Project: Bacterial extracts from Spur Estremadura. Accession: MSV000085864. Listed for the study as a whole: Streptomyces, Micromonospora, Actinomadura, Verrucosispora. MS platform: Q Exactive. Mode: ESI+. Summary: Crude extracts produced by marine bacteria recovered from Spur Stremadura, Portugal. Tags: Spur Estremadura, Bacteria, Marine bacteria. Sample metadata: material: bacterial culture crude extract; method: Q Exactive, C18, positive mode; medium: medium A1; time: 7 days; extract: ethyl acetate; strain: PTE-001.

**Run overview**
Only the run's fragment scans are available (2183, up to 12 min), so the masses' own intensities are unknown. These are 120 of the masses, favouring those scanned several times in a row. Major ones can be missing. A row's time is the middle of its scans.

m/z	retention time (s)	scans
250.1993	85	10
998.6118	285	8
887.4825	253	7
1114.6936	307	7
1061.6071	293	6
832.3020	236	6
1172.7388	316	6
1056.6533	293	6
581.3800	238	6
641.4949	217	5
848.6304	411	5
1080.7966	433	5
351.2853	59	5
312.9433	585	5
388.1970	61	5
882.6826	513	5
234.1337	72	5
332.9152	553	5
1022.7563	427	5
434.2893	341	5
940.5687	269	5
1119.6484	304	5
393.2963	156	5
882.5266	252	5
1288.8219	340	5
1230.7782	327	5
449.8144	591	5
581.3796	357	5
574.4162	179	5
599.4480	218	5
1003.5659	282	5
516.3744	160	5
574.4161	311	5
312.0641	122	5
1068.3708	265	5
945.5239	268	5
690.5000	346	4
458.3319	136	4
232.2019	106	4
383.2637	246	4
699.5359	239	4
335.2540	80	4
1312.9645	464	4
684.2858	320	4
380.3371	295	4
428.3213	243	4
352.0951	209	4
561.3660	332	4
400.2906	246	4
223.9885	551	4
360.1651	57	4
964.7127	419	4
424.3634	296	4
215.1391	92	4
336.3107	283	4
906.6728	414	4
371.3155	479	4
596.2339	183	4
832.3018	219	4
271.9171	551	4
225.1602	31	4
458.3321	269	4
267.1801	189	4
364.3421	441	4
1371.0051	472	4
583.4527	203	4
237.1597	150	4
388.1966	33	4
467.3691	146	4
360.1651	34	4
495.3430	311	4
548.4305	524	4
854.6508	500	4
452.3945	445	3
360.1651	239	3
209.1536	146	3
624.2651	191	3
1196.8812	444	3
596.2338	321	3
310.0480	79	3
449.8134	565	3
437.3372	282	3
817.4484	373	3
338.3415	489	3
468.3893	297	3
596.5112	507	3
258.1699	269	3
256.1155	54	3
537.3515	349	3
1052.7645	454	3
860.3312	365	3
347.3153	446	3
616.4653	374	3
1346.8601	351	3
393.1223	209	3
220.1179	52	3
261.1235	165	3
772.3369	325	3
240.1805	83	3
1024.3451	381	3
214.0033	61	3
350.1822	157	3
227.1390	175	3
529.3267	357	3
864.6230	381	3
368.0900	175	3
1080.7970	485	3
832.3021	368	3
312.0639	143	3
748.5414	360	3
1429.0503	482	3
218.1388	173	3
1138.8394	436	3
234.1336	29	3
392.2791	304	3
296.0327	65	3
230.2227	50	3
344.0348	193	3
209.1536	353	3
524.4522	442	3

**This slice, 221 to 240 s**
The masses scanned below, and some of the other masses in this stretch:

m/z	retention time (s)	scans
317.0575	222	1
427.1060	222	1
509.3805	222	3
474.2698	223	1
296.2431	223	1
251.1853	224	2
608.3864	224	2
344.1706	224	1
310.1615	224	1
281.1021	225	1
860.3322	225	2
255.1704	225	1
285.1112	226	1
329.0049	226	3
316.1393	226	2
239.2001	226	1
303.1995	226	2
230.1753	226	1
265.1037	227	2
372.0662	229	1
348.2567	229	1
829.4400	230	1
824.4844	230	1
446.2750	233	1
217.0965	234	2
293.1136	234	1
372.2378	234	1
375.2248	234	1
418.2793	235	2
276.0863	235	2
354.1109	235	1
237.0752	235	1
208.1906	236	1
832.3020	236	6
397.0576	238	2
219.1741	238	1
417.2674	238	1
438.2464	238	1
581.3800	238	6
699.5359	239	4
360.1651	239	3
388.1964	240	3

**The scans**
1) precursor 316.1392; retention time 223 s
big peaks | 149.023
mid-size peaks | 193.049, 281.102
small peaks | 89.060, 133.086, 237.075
C14H22NO7+; most likely C14H18O7 as [M+NH4]+. No structure assigned.
Chance of each structure for C14H18O7 [M+NH4]+: 4-[2-[2-(2-hydroxyethoxy)ethoxy]ethoxycarbonyl]benzoic acid, O=C(O)c1ccc(C(=O)OCCOCCOCCO)cc1 (0.08); 2-[2-[2-(2-hydroxyethoxy)ethoxy]ethoxycarbonyl]benzoic acid, O=C(O)c1ccccc1C(=O)OCCOCCOCCO (0.07); O=C(OCCO)c1ccccc1C(=O)OCCOCCO (in silico) (0.04); something else (0.81)
Peak formulas, by exact mass: 89.060: C4H9O2+; 149.023: C8H5O3+; 281.102: C14H17O6+

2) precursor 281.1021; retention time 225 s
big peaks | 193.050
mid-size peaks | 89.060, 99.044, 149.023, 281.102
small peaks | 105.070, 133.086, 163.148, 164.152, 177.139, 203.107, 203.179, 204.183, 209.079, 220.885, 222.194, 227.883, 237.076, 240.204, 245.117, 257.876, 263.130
Comes out with scan 1, and the two masses fit one molecule, C14H18O7, as [M+NH4]+ there and [M+H-H2O]+ here. The ion is then C14H17O6+.
Peak formulas, by exact mass: 89.060: C4H9O2+; 99.044: C5H7O2+; 133.086: C6H13O3+; 149.023: C8H5O3+; 193.050: C10H9O4+; 281.102: C14H17O6+ (precursor)

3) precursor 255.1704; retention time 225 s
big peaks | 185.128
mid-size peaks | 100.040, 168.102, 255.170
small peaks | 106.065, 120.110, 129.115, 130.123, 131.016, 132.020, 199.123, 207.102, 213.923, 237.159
Ion formula probably C13H23N2O3+. A better scan would help confirm this.
Peak formulas, by exact mass: 100.040: C4H6NO2+; 130.123: C7H16NO+; 168.102: C9H14NO2+; 185.128: C9H17N2O2+; 255.170: C13H23N2O3+ (precursor)

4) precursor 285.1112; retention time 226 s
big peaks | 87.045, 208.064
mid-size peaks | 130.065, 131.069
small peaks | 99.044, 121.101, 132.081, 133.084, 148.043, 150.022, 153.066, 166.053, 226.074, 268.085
Tentative formulas, best first: C12H18ClN4O2+ 0.63; C9H21N2O6S+ 0.10. The first would be C12H17ClN4O2 as [M+H]+. If C12H18ClN4O2+: peaks explained: 268.085 C12H15ClN3O2+, 208.064 C10H11ClN3+, 130.065 C9H8N+, 87.045 C4H7O2+.

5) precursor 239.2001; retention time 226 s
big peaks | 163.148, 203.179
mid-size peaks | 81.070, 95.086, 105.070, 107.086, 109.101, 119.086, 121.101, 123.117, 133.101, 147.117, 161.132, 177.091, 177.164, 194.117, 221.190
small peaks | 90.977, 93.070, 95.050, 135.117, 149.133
Ion formula C15H27O2+; adduct and structure open. Class: Prenol lipids.
Peak formulas, by exact mass: 81.070: C6H9+; 93.070: C7H9+; 95.050: C6H7O+; 95.086: C7H11+; 105.070: C8H9+; 107.086: C8H11+; 109.101: C8H13+; 119.086: C9H11+; 121.101: C9H13+; 123.117: C9H15+; 135.117: C10H15+; 149.133: C11H17+; 161.132: C12H17+; 163.148: C12H19+; 177.164: C13H21+; 203.179: C15H23+; 221.190: C15H25O+

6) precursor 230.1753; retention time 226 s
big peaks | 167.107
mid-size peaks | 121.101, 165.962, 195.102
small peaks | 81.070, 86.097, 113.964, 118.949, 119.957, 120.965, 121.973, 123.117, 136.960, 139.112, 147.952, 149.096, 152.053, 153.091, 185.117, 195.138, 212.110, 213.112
C12H24NO3+; most likely C12H20O3 as [M+NH4]+. No structure assigned.
Peak formulas, by exact mass: 121.101: C9H13+; 123.117: C9H15+; 139.112: C9H15O+; 167.107: C10H15O2+; 185.117: C10H17O3+

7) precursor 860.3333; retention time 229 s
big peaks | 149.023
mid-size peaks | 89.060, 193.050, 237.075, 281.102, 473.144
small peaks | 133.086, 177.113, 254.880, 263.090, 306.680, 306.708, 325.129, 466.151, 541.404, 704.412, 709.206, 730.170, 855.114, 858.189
Ion formula probably C42H54NO18+.
Peak formulas, by exact mass: 89.060: C4H9O2+; 133.086: C6H13O3+; 149.023: C8H5O3+; 193.050: C10H9O4+; 237.075: C12H13O5+; 281.102: C14H17O6+; 473.144: C24H25O10+

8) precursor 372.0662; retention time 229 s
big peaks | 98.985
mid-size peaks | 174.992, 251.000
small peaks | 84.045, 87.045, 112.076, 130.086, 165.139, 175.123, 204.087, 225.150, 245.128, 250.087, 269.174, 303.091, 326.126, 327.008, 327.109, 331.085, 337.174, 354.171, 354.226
Tentative formulas, best first: C9H20NNaO11P+ 0.29. Fragments with one fitting formula: 130.086 C6H12NO2+.

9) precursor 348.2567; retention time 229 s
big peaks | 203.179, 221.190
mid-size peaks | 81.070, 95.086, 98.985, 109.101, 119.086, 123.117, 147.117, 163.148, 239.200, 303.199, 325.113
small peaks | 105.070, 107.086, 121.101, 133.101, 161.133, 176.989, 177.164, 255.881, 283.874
Tentative formulas, best first: C18H38NO3S+ 0.48. Losses from the precursor: C2H7N to 303.199. Fragments with one fitting formula: 147.117 C11H15+, 133.101 C10H13+, 123.117 C9H15+, 119.086 C9H11+, 109.101 C8H13+, 107.086 C8H11+, 105.070 C8H9+, 95.086 C7H11+.

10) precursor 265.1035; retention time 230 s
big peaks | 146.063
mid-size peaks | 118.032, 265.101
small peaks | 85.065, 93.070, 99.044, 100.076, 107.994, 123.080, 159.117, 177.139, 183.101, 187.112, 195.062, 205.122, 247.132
Ion formula probably C10H21N2O2S2+.
Chance of each structure for C10H20N2O2S2 [M+H]+: N-[2-(2-acetamidoethyldisulfanyl)ethyl]-2-methylpropanamide, CC(=O)NCCSSCCNC(=O)C(C)C (0.45); something else (0.55)
Peak formulas, by exact mass: 118.032: C4H8NOS+; 146.063: C6H12NOS+; 265.101: C10H21N2O2S2+ (precursor)

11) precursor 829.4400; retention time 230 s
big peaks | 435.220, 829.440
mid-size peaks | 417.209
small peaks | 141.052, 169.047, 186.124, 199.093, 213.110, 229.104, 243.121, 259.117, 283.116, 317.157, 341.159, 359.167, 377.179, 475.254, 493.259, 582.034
Tentatively Cellulose hydroxyethylate, CC(O)COCC1OC(OC2C(COCC(C)O)OC(OCC(C)O)C(OCC(C)O)C2OCC(C)O)C(OCC(C)O)C(OCC(C)O)C1OCC(C)O or a related isomer (C36H70O19, [M+Na]+).
Chance of each structure for C36H70O19 [M+Na]+: Cellulose hydroxyethylate, CC(O)COCC1OC(OC2C(COCC(C)O)OC(OCC(C)O)C(OCC(C)O)C2OCC(C)O)C(OCC(C)O)C(OCC(C)O)C1OCC(C)O (0.36); CC(O)COCC1OC(OC2(COCC(C)O)OC(COCC(C)O)C(OCC(C)O)C2OCC(C)O)C(OCC(C)O)C(OCC(C)O)C1OCC(C)O (0.25); something else (0.39)
Peak formulas, by exact mass: 213.110: C9H18NaO4+; 283.116: C12H20NaO6+; 417.209: C18H34NaO9+; 435.220: C18H36NaO10+; 829.440: C36H70NaO19+ (precursor)

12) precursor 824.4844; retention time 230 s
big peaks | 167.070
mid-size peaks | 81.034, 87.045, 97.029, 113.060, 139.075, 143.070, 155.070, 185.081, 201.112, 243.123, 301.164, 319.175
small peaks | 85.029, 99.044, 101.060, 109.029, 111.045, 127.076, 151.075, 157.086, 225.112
Elutes with scan 11, and the two masses fit one molecule, C36H70O19, as [M+Na]+ there and [M+NH4]+ here. So this ion is probably C36H74NO19+.
Peak formulas, by exact mass: 81.034: C5H5O+; 85.029: C4H5O2+; 87.045: C4H7O2+; 97.029: C5H5O2+; 99.044: C5H7O2+; 101.060: C5H9O2+; 109.029: C6H5O2+; 111.045: C6H7O2+; 113.060: C6H9O2+; 127.076: C7H11O2+; 139.075: C8H11O2+; 143.070: C7H11O3+; 151.075: C9H11O2+; 155.070: C8H11O3+; 157.086: C8H13O3+; 167.070: C9H11O3+; 185.081: C9H13O4+; 201.112: C10H17O4+; 225.112: C12H17O4+; 243.123: C12H19O5+; 301.164: C15H25O6+; 319.175: C15H27O7+

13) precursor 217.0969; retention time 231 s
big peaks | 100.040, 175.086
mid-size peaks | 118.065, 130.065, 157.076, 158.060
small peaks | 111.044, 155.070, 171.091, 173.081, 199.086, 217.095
Likely N-Acetyl-beta-oxotryptamine, CC(=O)NCC(=O)c1c[nH]c2ccccc12 (C12H12N2O2, [M+H]+).
Chance of each structure for C12H12N2O2 [M+H]+: N-Acetyl-beta-oxotryptamine, CC(=O)NCC(=O)c1c[nH]c2ccccc12 (0.70); N-[(1S)-1-(1H-indol-3-yl)-2-oxoethyl]acetamide, CC(=O)NC(C=O)c1c[nH]c2ccccc12 (0.04); something else (0.26)
Peak formulas, by exact mass: 100.040: C4H6NO2+ (piece *C(=O)CNC(C)=O); 118.065: C8H8N+ (piece *c1c[nH]c2ccccc12); 130.065: C9H8N+ indolylmethyl (quinolinium); 157.076: C10H9N2+; 158.060: C10H8NO+ (piece *CC(=O)c1c[nH]c2ccccc12); 171.091: C11H11N2+; 175.086: C10H11N2O+; 199.086: C12H11N2O+; 217.095: C12H13N2O2+ (precursor)

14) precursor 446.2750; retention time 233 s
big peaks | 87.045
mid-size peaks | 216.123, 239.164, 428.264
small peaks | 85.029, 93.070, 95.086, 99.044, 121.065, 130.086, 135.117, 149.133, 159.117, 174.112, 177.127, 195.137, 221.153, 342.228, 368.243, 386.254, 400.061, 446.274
Ion formula probably C22H40NO8+.
Peak formulas, by exact mass: 87.045: C4H7O2+; 130.086: C6H12NO2+; 216.123: C10H18NO4+; 239.164: C14H23O3+; 368.243: C20H34NO5+; 428.264: C22H38NO7+; 446.274: C22H40NO8+ (precursor)

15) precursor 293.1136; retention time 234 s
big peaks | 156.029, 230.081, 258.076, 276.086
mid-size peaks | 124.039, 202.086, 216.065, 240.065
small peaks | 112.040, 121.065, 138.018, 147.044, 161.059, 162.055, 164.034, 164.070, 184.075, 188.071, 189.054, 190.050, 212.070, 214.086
Ion formula probably C14H17N2O5+.
Peak formulas, by exact mass: 112.040: C5H6NO2+; 124.039: C6H6NO2+; 138.018: C6H4NO3+; 156.029: C6H6NO4+; 164.034: C8H6NO3+; 189.054: C11H9O3+; 202.086: C12H12NO2+; 212.070: C13H10NO2+; 214.086: C13H12NO2+; 216.065: C12H10NO3+; 230.081: C13H12NO3+; 240.065: C14H10NO3+; 258.076: C14H12NO4+; 276.086: C14H14NO5+

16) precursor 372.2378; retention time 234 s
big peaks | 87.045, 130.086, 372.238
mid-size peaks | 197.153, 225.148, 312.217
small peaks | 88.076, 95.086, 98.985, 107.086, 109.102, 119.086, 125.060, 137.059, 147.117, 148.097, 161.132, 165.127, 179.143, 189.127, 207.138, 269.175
Ion formula C19H34NO6+; adduct and structure open.
Peak formulas, by exact mass: 87.045: C4H7O2+; 88.076: C4H10NO+; 130.086: C6H12NO2+; 148.097: C6H14NO3+; 161.132: C12H17+; 197.153: C12H21O2+; 225.148: C13H21O3+; 269.175: C15H25O4+; 312.217: C17H30NO4+; 372.238: C19H34NO6+ (precursor)

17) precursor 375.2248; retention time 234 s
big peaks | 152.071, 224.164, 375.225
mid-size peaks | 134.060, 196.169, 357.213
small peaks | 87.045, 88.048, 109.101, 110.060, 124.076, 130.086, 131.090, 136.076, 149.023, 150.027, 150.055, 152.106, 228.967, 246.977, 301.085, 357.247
C16H31N4O6+; most likely C16H30N4O6 as [M+H]+. No structure assigned. A better scan would help confirm this.
Peak formulas, by exact mass: 87.045: C4H7O2+; 130.086: C6H12NO2+; 134.060: C8H8NO+; 152.071: C8H10NO2+; 152.106: C9H14NO+; 196.169: C12H22NO+; 224.164: C13H22NO2+; 357.213: C16H29N4O5+; 375.225: C16H31N4O6+ (precursor)

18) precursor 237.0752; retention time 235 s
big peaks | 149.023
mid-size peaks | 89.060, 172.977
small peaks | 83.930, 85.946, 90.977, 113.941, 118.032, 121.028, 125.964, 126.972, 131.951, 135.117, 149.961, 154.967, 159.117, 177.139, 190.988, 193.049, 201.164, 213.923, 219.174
Ion formula probably C12H13O5+.
Chance of each structure: 2-[2-(2-hydroxyethoxy)ethoxycarbonyl]benzoic acid, O=C(O)c1ccccc1C(=O)OCCOCCO as [M+H-H2O]+ (0.30); O=C1OCCOCCOC(=O)c2ccccc21 as [M+H]+ (0.06); bis(2-hydroxyethyl) benzene-1,2-dicarboxylate, O=C(OCCO)c1ccccc1C(=O)OCCO as [M+H-H2O]+ (0.05); O=C1OCCOCCOC(=O)c2ccc1cc2 as [M+H]+ (0.04); 2-(2-ethenoxyethoxycarbonyl)benzoic acid, C=COCCOC(=O)c1ccccc1C(=O)O as [M+H]+ (0.04); something else (0.51)
Peak formulas, by exact mass: 89.060: C4H9O2+; 149.023: C8H5O3+

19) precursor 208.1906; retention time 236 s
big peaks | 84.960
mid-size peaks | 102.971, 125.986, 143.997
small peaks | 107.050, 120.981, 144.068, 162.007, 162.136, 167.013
Ion formula probably C10H26NO3+. This spectrum alone may not be enough to confirm it. Some main peaks are unassigned, so the spectrum may be mixed.

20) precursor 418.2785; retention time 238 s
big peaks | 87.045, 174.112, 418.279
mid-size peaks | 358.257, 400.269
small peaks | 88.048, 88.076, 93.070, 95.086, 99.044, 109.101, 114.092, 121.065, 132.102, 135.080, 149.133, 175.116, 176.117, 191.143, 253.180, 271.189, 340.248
C21H40NO7+; most likely C21H39NO7 as [M+H]+. No structure assigned.
Peak formulas, by exact mass: 87.045: C4H7O2+; 88.076: C4H10NO+; 132.102: C6H14NO2+; 174.112: C8H16NO3+; 253.180: C15H25O3+; 400.269: C21H38NO6+; 418.279: C21H40NO7+ (precursor)

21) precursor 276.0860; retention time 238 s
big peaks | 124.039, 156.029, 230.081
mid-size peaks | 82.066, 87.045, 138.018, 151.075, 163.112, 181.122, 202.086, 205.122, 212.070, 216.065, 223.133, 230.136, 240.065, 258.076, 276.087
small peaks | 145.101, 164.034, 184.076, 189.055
Ion formula C14H14NO5+; adduct and structure open.
Peak formulas, by exact mass: 82.066: C5H8N+; 87.045: C4H7O2+; 124.039: C6H6NO2+; 138.018: C6H4NO3+; 145.101: C11H13+; 151.075: C9H11O2+; 156.029: C6H6NO4+; 164.034: C8H6NO3+; 184.076: C12H10NO+; 189.055: C11H9O3+; 202.086: C12H12NO2+; 212.070: C13H10NO2+; 216.065: C12H10NO3+; 230.081: C13H12NO3+; 240.065: C14H10NO3+; 258.076: C14H12NO4+; 276.087: C14H14NO5+ (precursor)

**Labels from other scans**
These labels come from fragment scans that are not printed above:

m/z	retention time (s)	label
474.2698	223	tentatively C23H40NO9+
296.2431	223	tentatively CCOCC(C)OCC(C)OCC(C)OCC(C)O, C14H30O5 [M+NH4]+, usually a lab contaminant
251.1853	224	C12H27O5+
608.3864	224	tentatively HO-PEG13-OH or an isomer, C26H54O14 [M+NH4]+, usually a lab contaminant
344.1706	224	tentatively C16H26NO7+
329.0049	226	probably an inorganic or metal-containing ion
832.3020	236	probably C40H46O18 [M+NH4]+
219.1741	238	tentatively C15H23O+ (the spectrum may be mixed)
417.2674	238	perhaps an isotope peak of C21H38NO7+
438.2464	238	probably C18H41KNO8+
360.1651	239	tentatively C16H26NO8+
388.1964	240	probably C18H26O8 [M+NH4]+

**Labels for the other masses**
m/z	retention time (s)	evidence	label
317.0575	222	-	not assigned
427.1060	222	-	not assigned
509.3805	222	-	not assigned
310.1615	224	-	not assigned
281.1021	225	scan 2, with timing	probably [M+H-H2O]+ of the molecule that gives 316.1393 (C14H18O7)
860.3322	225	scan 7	tentatively C42H54NO18+
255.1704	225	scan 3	tentatively C13H23N2O3+
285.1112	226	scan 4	not assigned
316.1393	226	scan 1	probably C14H18O7 [M+NH4]+
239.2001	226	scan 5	C15H27O2+
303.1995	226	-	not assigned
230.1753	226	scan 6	probably C12H20O3 [M+NH4]+
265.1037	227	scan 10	tentatively C10H21N2O2S2+
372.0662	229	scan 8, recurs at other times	not assigned (perhaps background, or a peak's tail)
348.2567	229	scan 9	not assigned
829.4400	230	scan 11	tentatively Cellulose hydroxyethylate or an isomer, C36H70O19 [M+Na]+, usually a lab contaminant
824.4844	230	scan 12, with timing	probably [M+NH4]+ of the molecule that gives 829.4400 (tentatively Cellulose hydroxyethylate or an isomer), usually a lab contaminant
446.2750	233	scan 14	tentatively C22H40NO8+
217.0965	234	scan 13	likely N-Acetyl-beta-oxotryptamine, C12H12N2O2 [M+H]+
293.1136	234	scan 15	tentatively C14H17N2O5+
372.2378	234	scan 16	C19H34NO6+
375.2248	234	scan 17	probably C16H30N4O6 [M+H]+
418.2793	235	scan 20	probably C21H39NO7 [M+H]+
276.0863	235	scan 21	C14H14NO5+
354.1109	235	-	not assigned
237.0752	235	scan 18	tentatively C12H13O5+
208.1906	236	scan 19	tentatively C10H26NO3+ (the spectrum may be mixed)
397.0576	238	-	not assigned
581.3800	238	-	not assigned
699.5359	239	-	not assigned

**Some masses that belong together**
- At 226 s, 2 masses probably come from one molecule, C14H18O7: 316.1393 [M+NH4]+ and 281.1021 [M+H-H2O]+.
- At 230 s, 2 masses probably come from one molecule, tentatively Cellulose hydroxyethylate or an isomer (C36H70O19), usually a lab contaminant: 829.4400 [M+Na]+ and 824.4844 [M+NH4]+.